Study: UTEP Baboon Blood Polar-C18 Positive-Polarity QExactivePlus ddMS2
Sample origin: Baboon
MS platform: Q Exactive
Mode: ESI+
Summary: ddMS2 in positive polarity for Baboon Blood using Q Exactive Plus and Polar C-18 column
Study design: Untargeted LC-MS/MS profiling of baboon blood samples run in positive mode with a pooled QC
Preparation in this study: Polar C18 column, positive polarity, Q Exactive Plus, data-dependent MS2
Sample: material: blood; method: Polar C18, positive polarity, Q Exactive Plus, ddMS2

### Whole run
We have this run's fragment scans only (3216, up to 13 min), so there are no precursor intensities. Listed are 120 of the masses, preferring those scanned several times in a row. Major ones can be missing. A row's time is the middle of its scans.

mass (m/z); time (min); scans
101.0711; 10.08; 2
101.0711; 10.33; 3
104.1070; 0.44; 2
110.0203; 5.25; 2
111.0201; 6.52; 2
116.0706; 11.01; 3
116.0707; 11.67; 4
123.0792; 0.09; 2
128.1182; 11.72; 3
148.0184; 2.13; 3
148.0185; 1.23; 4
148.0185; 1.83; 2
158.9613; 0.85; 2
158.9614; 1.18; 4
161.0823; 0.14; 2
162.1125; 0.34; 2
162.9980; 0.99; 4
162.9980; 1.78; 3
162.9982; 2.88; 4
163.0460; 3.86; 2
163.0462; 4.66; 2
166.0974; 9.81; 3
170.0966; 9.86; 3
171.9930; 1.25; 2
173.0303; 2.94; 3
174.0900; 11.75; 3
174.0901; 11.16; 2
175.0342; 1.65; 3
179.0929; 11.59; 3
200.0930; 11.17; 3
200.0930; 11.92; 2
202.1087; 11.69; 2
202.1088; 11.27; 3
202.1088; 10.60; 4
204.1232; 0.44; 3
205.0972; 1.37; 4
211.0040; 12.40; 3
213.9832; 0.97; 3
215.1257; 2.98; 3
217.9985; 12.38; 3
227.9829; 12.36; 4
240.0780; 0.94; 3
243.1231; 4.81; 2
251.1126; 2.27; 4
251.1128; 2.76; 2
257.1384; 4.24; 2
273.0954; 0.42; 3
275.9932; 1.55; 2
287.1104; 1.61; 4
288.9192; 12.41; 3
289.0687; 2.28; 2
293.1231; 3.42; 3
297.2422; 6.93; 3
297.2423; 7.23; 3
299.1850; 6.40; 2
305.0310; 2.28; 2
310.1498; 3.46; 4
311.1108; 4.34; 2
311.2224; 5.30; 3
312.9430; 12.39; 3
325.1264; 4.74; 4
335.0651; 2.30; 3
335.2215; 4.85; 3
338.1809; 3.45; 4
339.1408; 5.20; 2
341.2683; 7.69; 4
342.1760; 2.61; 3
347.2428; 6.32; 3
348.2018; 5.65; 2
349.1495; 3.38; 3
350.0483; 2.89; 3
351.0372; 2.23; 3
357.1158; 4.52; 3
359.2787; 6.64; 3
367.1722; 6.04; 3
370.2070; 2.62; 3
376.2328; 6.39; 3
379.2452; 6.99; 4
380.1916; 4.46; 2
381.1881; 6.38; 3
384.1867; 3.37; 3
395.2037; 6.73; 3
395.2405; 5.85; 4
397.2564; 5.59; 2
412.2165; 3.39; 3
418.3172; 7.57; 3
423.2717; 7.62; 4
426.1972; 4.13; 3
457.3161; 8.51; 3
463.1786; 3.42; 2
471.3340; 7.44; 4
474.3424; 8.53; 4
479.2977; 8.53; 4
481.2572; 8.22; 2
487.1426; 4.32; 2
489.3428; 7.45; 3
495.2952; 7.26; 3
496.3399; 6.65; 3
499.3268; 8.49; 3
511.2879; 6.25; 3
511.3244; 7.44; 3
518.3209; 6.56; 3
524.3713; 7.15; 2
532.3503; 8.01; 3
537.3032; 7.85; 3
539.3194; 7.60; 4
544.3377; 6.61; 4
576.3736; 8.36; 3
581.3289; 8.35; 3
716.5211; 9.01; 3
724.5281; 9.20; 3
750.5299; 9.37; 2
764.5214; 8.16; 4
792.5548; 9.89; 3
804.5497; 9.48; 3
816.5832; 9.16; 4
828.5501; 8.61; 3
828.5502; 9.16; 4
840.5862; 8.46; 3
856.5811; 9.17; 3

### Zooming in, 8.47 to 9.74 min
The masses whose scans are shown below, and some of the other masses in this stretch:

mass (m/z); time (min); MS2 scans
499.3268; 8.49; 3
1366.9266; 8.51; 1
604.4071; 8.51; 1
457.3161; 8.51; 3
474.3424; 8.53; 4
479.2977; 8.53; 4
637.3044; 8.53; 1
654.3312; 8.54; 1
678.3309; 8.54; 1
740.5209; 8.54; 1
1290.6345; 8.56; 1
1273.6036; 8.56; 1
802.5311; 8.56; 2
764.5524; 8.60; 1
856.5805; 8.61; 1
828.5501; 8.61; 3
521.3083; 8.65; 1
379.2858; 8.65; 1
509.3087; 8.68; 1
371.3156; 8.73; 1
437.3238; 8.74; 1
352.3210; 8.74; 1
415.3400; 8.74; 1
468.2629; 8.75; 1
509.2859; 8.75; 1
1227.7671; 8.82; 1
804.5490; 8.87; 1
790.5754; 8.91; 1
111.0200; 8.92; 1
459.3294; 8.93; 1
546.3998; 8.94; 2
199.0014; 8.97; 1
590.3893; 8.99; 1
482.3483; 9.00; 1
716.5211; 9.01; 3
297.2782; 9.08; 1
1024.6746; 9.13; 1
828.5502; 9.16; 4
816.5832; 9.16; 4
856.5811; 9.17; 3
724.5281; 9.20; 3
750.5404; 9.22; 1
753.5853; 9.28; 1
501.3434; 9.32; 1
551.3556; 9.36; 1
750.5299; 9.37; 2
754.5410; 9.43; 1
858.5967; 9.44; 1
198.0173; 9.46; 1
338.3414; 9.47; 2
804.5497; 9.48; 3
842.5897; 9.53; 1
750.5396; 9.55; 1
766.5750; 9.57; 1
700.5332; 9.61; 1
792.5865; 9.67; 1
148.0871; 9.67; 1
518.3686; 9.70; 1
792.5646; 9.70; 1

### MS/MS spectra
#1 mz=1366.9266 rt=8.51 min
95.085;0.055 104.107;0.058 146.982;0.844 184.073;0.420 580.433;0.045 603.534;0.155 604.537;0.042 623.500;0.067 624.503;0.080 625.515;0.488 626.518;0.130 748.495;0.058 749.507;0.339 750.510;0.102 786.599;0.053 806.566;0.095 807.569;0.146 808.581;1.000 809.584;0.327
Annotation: Low-mass fragments fit 104.107 C5H14NO+, 95.085 C7H11+.

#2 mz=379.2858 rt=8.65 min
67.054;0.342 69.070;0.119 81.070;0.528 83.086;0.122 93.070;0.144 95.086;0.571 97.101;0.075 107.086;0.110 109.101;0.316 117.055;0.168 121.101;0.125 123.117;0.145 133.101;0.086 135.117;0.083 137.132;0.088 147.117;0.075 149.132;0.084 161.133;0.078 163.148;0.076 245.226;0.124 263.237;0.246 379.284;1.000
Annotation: Ion formula probably C23H39O4+.
Fragment ions:
- 67.054 C5H7+
- 69.070 C5H9+
- 81.070 C6H9+
- 83.086 C6H11+
- 93.070 C7H9+
- 95.086 C7H11+
- 97.101 C7H13+
- 107.086 C8H11+
- 109.101 C8H13+
- 117.055 C5H9O3+
- 121.101 C9H13+
- 123.117 C9H15+
- 133.101 C10H13+
- 135.117 C10H15+
- 137.132 C10H17+
- 147.117 C11H15+
- 149.132 C11H17+
- 161.133 C12H17+
- 163.148 C12H19+
- 245.226 C18H29+ loss of C5H10O4
- 263.237 C18H31O+ loss of C5H8O3
- 379.284 precursor

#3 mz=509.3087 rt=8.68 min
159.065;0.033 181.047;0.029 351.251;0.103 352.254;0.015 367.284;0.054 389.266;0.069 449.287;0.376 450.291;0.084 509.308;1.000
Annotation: C26H46NaO8+; most likely C26H46O8 as [M+Na]+. No structure assigned. (p = 1.00).
Fragment ions:
- 159.065 C7H11O4+
- 181.047 C7H10NaO4+
- 351.251 C19H36NaO4+ loss of C7H10O4
- 367.284 C22H39O4+ loss of C4H7NaO4
- 389.266 C22H38NaO4+ loss of C4H8O4
- 449.287 C24H42NaO6+ loss of C2H4O2
- 509.308 precursor
Possible structures for C26H46O8 [M+Na]+ (probability):
- CCCCCCC(CCCCCCCCCC(=O)OCC(COC(C)=O)OC(C)=O)OC(C)=O (in silico): 15%
- CCCCCC(CCCCCCCCCCC(=O)OCC(COC(C)=O)OC(C)=O)OC(C)=O (in silico): 5%
- other: 80%

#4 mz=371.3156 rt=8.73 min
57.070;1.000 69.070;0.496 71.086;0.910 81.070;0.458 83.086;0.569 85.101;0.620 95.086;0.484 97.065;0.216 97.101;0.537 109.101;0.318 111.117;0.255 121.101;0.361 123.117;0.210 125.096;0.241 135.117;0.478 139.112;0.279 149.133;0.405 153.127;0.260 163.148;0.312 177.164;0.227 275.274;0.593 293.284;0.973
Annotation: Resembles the [M+H]+ spectrum of Methyl 12-hydroxyoctadecanoate (CCCCCCC(O)CCCCCCCCCCC(=O)OC, m/z 315.2894); the precursor differs by +C3H4O. (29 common, 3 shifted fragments) That gives C22H42O4 ([M+H]+). Treat the relationship as a lead only.
Fragment ions:
- 57.070 C4H9+
- 69.070 C5H9+
- 71.086 C5H11+
- 81.070 C6H9+
- 83.086 C6H11+
- 85.101 C6H13+
- 95.086 C7H11+
- 97.065 C6H9O+
- 97.101 C7H13+
- 109.101 C8H13+
- 111.117 C8H15+
- 121.101 C9H13+
- 123.117 C9H15+
- 125.096 C8H13O+
- 135.117 C10H15+
- 139.112 C9H15O+
- 149.133 C11H17+
- 153.127 C10H17O+
- 163.148 C12H19+
- 177.164 C13H21+

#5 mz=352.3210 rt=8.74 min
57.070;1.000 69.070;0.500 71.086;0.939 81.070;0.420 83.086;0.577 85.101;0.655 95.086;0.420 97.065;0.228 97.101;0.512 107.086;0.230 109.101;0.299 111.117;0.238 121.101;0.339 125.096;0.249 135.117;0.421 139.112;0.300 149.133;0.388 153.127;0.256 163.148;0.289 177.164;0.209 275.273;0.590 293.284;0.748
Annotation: Ion formula probably C22H42NO2+. The call may need more than this one scan. (p = 0.57).
Fragment ions:
- 57.070 C4H9+
- 69.070 C5H9+
- 71.086 C5H11+
- 81.070 C6H9+
- 83.086 C6H11+
- 85.101 C6H13+
- 95.086 C7H11+
- 97.065 C6H9O+
- 97.101 C7H13+
- 107.086 C8H11+
- 109.101 C8H13+
- 111.117 C8H15+
- 121.101 C9H13+
- 125.096 C8H13O+
- 135.117 C10H15+
- 139.112 C9H15O+
- 149.133 C11H17+
- 153.127 C10H17O+ loss of C12H25NO
- 163.148 C12H19+ loss of C10H23NO2
- 177.164 C13H21+ loss of C9H21NO2
- 275.273 C20H35+ loss of C2H7NO2
- 293.284 C20H37O+ loss of C2H5NO

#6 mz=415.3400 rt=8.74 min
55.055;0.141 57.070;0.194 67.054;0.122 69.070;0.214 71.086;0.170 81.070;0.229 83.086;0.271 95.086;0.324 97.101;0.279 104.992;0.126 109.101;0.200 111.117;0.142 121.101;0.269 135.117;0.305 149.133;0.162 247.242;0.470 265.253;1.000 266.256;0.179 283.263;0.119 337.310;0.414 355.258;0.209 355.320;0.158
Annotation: Low-mass fragments fit 149.133 C11H17+, 135.117 C10H15+, 121.101 C9H13+, 111.117 C8H15+, 109.101 C8H13+, 97.101 C7H13+, 95.086 C7H11+, 83.086 C6H11+, 81.070 C6H9+, 71.086 C5H11+, 69.070 C5H9+, 67.054 C5H7+, 57.070 C4H9+, 55.055 C4H7+.

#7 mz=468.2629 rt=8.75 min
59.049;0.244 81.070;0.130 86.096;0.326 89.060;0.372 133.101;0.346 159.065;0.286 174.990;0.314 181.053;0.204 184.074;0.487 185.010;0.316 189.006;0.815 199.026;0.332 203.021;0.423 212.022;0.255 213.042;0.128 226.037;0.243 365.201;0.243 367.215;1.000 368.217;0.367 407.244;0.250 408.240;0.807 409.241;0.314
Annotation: Low-mass fragments fit 133.101 C10H13+, 89.060 C4H9O2+, 86.096 C5H12N+, 81.070 C6H9+, 59.049 C3H7O+. Often a marker: 89.060 (polyethylene glycol unit); isomers are possible.

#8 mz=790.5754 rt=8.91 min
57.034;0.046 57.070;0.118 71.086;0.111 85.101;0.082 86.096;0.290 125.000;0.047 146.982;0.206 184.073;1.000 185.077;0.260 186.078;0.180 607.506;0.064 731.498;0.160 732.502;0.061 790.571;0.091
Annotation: Ion formula probably C44H82NNaO7P+. (p = 0.74).
Fragment ions:
- 57.034 C3H5O+
- 57.070 C4H9+
- 71.086 C5H11+
- 85.101 C6H13+
- 86.096 C5H12N+
- 146.982 C2H5NaO4P+
- 731.498 C41H73NaO7P+ loss of C3H9N
- 790.571 precursor

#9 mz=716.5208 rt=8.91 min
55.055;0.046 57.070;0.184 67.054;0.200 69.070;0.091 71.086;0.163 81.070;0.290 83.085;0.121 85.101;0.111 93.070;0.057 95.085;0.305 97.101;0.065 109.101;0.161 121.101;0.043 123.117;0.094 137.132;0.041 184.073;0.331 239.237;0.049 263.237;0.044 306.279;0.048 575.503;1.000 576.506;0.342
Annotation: Ion formula probably C39H75NO8P+. (p = 0.87). Likely class: Glycerophospholipids.
Fragment ions:
- 55.055 C4H7+
- 57.070 C4H9+
- 67.054 C5H7+
- 69.070 C5H9+
- 71.086 C5H11+
- 81.070 C6H9+
- 83.085 C6H11+
- 85.101 C6H13+
- 93.070 C7H9+
- 95.085 C7H11+
- 97.101 C7H13+
- 109.101 C8H13+
- 121.101 C9H13+
- 123.117 C9H15+
- 137.132 C10H17+
- 184.073 C5H15NO4P+
- 239.237 C16H31O+
- 263.237 C18H31O+
- 306.279 C20H36NO+
- 575.503 C37H67O4+ loss of C2H8NO4P

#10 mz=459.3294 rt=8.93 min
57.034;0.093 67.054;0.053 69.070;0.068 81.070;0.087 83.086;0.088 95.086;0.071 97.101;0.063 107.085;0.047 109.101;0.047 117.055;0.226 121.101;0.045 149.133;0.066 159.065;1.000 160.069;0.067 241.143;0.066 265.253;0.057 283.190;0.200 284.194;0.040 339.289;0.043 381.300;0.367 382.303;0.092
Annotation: Ion formula probably C25H47O7+.
Fragment ions:
- 57.034 C3H5O+
- 67.054 C5H7+
- 69.070 C5H9+
- 81.070 C6H9+
- 83.086 C6H11+
- 95.086 C7H11+
- 97.101 C7H13+
- 107.085 C8H11+
- 109.101 C8H13+
- 117.055 C5H9O3+
- 121.101 C9H13+
- 149.133 C11H17+
- 159.065 C7H11O4+
- 241.143 C13H21O4+
- 265.253 C18H33O+ loss of C7H14O6
- 283.190 C16H27O4+ loss of C9H20O3
- 339.289 C21H39O3+ loss of C4H8O4
- 381.300 C23H41O4+ loss of C2H6O3

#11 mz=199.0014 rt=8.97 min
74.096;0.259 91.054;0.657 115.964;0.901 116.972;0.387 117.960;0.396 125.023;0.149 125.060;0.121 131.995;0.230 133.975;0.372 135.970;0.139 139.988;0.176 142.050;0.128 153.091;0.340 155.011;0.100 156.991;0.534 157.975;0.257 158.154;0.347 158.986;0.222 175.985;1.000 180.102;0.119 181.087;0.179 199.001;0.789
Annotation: Reads as inorganic or metal-containing ion. This scan alone may not settle the call. (p = 0.78)

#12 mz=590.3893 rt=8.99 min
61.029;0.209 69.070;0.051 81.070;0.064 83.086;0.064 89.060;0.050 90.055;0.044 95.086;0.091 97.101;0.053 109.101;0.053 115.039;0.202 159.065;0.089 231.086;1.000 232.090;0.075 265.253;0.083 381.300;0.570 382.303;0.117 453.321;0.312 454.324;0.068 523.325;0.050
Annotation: Low-mass fragments fit 159.065 C7H11O4+, 115.039 C5H7O3+, 109.101 C8H13+, 97.101 C7H13+, 95.086 C7H11+, 83.086 C6H11+, 81.070 C6H9+, 69.070 C5H9+, 61.029 C2H5O2+.

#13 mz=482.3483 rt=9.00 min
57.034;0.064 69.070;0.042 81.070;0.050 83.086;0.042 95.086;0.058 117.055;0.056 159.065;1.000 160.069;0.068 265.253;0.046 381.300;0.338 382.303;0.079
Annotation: Ion formula probably C27H48NO6+.
Fragment ions:
- 57.034 C3H5O+
- 69.070 C5H9+
- 81.070 C6H9+
- 83.086 C6H11+
- 95.086 C7H11+
- 117.055 C5H9O3+
- 159.065 C7H11O4+
- 265.253 C18H33O+
- 381.300 C23H41O4+ loss of C4H7NO2

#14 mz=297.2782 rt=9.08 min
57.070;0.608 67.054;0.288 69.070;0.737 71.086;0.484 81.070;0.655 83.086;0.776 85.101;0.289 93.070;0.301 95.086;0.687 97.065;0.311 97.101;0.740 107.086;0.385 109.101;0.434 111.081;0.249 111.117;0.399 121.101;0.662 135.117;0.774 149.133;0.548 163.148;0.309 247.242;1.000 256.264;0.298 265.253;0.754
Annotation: The ion is C19H37O2+. (p = 1.00).
Fragment ions:
- 57.070 C4H9+
- 67.054 C5H7+
- 69.070 C5H9+
- 71.086 C5H11+
- 81.070 C6H9+
- 83.086 C6H11+
- 85.101 C6H13+
- 93.070 C7H9+
- 95.086 C7H11+
- 97.065 C6H9O+
- 97.101 C7H13+
- 107.086 C8H11+
- 109.101 C8H13+ loss of C11H24O2
- 111.081 C7H11O+ loss of C12H26O
- 111.117 C8H15+ loss of C11H22O2
- 121.101 C9H13+
- 135.117 C10H15+
- 149.133 C11H17+
- 163.148 C12H19+
- 247.242 C18H31+
- 265.253 C18H33O+ loss of CH4O

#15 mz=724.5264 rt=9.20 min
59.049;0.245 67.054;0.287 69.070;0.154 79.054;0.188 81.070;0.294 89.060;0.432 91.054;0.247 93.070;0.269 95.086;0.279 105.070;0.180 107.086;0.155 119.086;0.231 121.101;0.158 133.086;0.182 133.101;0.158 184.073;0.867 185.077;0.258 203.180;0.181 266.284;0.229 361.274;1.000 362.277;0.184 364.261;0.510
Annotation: The ion is C41H75NO7P+. (p = 0.99). Likely class: Glycerophospholipids.
Fragment ions:
- 59.049 C3H7O+
- 67.054 C5H7+
- 69.070 C5H9+
- 79.054 C6H7+
- 81.070 C6H9+
- 91.054 C7H7+
- 93.070 C7H9+
- 95.086 C7H11+
- 105.070 C8H9+
- 107.086 C8H11+
- 119.086 C9H11+
- 121.101 C9H13+
- 133.101 C10H13+
- 184.073 C5H15NO4P+
- 203.180 C15H23+
- 266.284 C18H36N+
- 361.274 C23H37O3+
- 364.261 C18H39NO4P+

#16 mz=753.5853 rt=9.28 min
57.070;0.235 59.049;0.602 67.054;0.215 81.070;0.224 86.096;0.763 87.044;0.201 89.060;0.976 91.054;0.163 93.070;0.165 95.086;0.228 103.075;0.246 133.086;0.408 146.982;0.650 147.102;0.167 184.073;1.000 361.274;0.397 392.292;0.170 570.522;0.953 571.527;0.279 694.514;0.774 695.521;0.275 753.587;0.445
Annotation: Neutral losses: C3H9N to 694.514. Low-mass fragments fit 147.102 C7H15O3+, 133.086 C6H13O3+, 103.075 C5H11O2+, 95.086 C7H11+, 93.070 C7H9+, 91.054 C7H7+, 89.060 C4H9O2+, 87.044 C4H7O2+, 86.096 C5H12N+, 81.070 C6H9+, 67.054 C5H7+, 59.049 C3H7O+, 57.070 C4H9+. Often a marker: 133.086 (polyethylene glycol unit), 91.054 (benzyl or tropylium), 89.060 (polyethylene glycol unit); isomers are possible.

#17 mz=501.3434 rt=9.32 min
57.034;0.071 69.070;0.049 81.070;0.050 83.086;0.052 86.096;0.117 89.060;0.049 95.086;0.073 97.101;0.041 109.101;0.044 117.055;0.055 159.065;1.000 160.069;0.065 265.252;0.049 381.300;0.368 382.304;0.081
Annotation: Low-mass fragments fit 159.065 C7H11O4+, 117.055 C5H9O3+, 95.086 C7H11+, 86.096 C5H12N+, 83.086 C6H11+, 81.070 C6H9+, 57.034 C3H5O+. Formula candidates: C28H45N4O4+ 0.10.

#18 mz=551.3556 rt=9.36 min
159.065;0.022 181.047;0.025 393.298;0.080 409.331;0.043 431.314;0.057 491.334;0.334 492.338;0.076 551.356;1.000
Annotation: C29H52NaO8+; most likely C29H52O8 as [M+Na]+. No structure assigned. (p = 1.00).
Fragment ions:
- 159.065 C7H11O4+
- 181.047 C7H10NaO4+
- 393.298 C22H42NaO4+ loss of C7H10O4
- 409.331 C25H45O4+ loss of C4H7NaO4
- 431.314 C25H44NaO4+ loss of C4H8O4
- 491.334 C27H48NaO6+ loss of C2H4O2
- 551.356 precursor

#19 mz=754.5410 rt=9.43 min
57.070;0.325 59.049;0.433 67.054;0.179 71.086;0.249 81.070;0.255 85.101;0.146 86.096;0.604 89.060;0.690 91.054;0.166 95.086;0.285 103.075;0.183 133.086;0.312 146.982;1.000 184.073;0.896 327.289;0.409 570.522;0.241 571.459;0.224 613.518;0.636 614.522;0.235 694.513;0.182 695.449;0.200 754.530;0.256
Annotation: Low-mass fragments fit 133.086 C6H13O3+, 103.075 C5H11O2+, 95.086 C7H11+, 91.054 C7H7+, 89.060 C4H9O2+, 86.096 C5H12N+, 85.101 C6H13+, 81.070 C6H9+, 71.086 C5H11+, 67.054 C5H7+, 59.049 C3H7O+, 57.070 C4H9+. Often a marker: 133.086 (polyethylene glycol unit), 91.054 (benzyl or tropylium), 89.060 (polyethylene glycol unit); isomers are possible.

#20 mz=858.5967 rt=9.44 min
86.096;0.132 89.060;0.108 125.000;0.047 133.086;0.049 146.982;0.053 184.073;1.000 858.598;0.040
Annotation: C50H85NO8P+; most likely C50H84NO8P as [M+H]+. No structure assigned. (p = 0.96). Likely class: Glycerophospholipids.
Fragment ions:
- 86.096 C5H12N+
- 125.000 C2H6O4P+
- 184.073 C5H15NO4P+
- 858.598 precursor

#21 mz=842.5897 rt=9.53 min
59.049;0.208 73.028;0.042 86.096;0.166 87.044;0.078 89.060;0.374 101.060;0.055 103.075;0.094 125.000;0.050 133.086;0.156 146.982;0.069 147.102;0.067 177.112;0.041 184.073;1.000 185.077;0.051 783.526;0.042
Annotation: Likely the lipid PC 38:4;O2 (C46H84NO10P, [M+H]+). (p = 0.76).
Fragment ions:
- 59.049 C3H7O+
- 73.028 C3H5O2+
- 86.096 C5H12N+
- 87.044 C4H7O2+
- 101.060 C5H9O2+
- 103.075 C5H11O2+
- 125.000 C2H6O4P+
- 147.102 C7H15O3+
- 184.073 C5H15NO4P+

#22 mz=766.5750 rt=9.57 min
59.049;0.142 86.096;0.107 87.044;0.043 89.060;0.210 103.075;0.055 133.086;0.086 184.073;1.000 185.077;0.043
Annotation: The ion is C44H81NO7P+. (p = 1.00). Likely class: Glycerophospholipids.
Fragment ions:
- 59.049 C3H7O+
- 86.096 C5H12N+
- 87.044 C4H7O2+
- 103.075 C5H11O2+
- 184.073 C5H15NO4P+

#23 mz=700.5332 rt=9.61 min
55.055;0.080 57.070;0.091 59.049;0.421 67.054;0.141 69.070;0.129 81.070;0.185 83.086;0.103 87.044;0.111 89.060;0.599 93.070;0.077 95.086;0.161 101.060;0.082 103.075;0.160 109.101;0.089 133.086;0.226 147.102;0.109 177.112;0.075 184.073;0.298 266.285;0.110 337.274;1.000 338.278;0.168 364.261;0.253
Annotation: Low-mass fragments fit 147.102 C7H15O3+, 133.086 C6H13O3+, 109.101 C8H13+, 103.075 C5H11O2+, 101.060 C5H9O2+, 95.086 C7H11+, 93.070 C7H9+, 89.060 C4H9O2+, 87.044 C4H7O2+, 83.086 C6H11+, 81.070 C6H9+, 69.070 C5H9+, 67.054 C5H7+, 59.049 C3H7O+, 57.070 C4H9+, 55.055 C4H7+. Often a marker: 133.086 (polyethylene glycol unit), 89.060 (polyethylene glycol unit); isomers are possible. Formula candidates: C39H74NO9+ 0.18.

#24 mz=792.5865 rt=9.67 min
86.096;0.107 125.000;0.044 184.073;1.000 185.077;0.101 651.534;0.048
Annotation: Lipid: PC O-38:6 (C46H82NO7P, [M+H]+). Only the total of carbons and double bonds is known.
Fragment ions:
- 86.096 C5H12N+
- 125.000 C2H6O4P+
- 184.073 C5H15NO4P+

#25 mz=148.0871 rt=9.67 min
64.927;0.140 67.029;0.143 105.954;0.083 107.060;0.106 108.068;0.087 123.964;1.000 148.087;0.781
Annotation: Ion formula probably C8H10N3+.

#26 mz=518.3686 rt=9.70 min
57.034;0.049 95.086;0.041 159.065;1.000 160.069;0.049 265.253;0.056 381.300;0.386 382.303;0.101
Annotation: [M+NH4]+ of C27H48O8; a weak lead is 2,3-diacetyloxypropyl 9-acetyloxyoctadecanoate, CCCCCCCCCC(CCCCCCCC(=O)OCC(COC(C)=O)OC(C)=O)OC(C)=O or something close to it. (p = 0.52).
Fragment ions:
- 57.034 C3H5O+
- 95.086 C7H11+
- 159.065 C7H11O4+
- 265.253 C18H33O+
- 381.300 C23H41O4+ loss of C4H11NO4

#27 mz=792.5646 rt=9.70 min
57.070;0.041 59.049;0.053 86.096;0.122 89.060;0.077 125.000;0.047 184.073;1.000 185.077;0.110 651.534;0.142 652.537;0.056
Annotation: Low-mass fragments fit 89.060 C4H9O2+, 86.096 C5H12N+, 59.049 C3H7O+.

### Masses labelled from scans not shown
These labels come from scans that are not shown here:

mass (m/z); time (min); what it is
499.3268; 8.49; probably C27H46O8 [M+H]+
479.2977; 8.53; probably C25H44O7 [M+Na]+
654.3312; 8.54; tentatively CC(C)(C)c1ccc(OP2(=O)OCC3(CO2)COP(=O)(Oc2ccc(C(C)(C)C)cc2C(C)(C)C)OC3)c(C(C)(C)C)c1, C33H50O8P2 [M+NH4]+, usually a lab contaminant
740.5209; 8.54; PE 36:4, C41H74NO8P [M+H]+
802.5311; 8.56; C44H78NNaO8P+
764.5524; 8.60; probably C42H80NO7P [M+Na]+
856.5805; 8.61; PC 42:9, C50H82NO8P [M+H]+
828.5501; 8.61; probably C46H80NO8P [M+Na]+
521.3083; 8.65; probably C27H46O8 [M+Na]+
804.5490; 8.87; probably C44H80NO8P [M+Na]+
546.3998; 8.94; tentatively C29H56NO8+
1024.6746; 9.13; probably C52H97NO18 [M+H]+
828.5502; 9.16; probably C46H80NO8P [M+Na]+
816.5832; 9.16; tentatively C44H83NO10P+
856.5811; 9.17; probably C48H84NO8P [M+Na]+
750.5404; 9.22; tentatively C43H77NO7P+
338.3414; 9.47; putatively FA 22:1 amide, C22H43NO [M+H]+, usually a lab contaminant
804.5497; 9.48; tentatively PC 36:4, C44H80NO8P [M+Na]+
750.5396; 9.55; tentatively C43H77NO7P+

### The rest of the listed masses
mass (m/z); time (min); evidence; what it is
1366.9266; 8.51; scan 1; unlabelled
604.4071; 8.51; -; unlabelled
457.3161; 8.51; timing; probably [M+H]+ of the molecule that gives 479.2977 (C25H44O7)
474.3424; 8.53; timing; probably [M+NH4]+ of the molecule that gives 479.2977 (C25H44O7)
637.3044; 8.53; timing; probably [M+H]+ of the molecule that gives 654.3312 (C33H50O8P2), usually a lab contaminant
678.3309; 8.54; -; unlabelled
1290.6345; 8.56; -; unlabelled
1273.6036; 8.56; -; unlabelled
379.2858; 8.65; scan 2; tentatively C23H39O4+
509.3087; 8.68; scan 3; probably C26H46O8 [M+Na]+
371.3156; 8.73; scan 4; probably C22H42O4 [M+H]+
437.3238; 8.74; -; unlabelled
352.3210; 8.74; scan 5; tentatively C22H42NO2+
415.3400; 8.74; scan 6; unlabelled
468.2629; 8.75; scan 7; unlabelled
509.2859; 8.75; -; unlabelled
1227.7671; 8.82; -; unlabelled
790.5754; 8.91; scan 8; tentatively C44H82NNaO7P+
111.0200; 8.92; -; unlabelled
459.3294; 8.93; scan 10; tentatively C25H47O7+
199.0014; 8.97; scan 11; probably an inorganic or metal-containing ion
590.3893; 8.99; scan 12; unlabelled
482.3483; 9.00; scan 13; tentatively C27H48NO6+
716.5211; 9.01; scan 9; tentatively C39H75NO8P+
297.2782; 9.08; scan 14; C19H37O2+
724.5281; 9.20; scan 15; C41H75NO7P+
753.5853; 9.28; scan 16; unlabelled
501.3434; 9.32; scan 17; unlabelled
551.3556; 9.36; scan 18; probably C29H52O8 [M+Na]+
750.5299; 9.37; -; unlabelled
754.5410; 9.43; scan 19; unlabelled
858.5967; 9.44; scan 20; probably C50H84NO8P [M+H]+
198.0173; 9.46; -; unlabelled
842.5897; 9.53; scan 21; likely PC 38:4;O2, C46H84NO10P [M+H]+
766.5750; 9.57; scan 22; C44H81NO7P+
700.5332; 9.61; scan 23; unlabelled
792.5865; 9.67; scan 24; PC O-38:6, C46H82NO7P [M+H]+
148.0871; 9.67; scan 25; tentatively C8H10N3+
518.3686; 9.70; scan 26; tentatively 2,3-diacetyloxypropyl 9-acetyloxyoctadecanoate or an isomer, C27H48O8 [M+NH4]+
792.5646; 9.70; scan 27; unlabelled

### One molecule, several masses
- At 8.53 min, 3 masses probably come from one molecule, C25H44O7: 479.2977 [M+Na]+, 457.3161 [M+H]+ and 474.3424 [M+NH4]+.
- At 8.54 min, 2 masses probably come from one molecule, tentatively CC(C)(C)c1ccc(OP2(=O)OCC3(CO2)COP(=O)(Oc2ccc(C(C)(C)C)cc2C(C)(C)C)OC3)c(C(C)(C)C)c1 (C33H50O8P2), usually a lab contaminant: 654.3312 [M+NH4]+ and 637.3044 [M+H]+.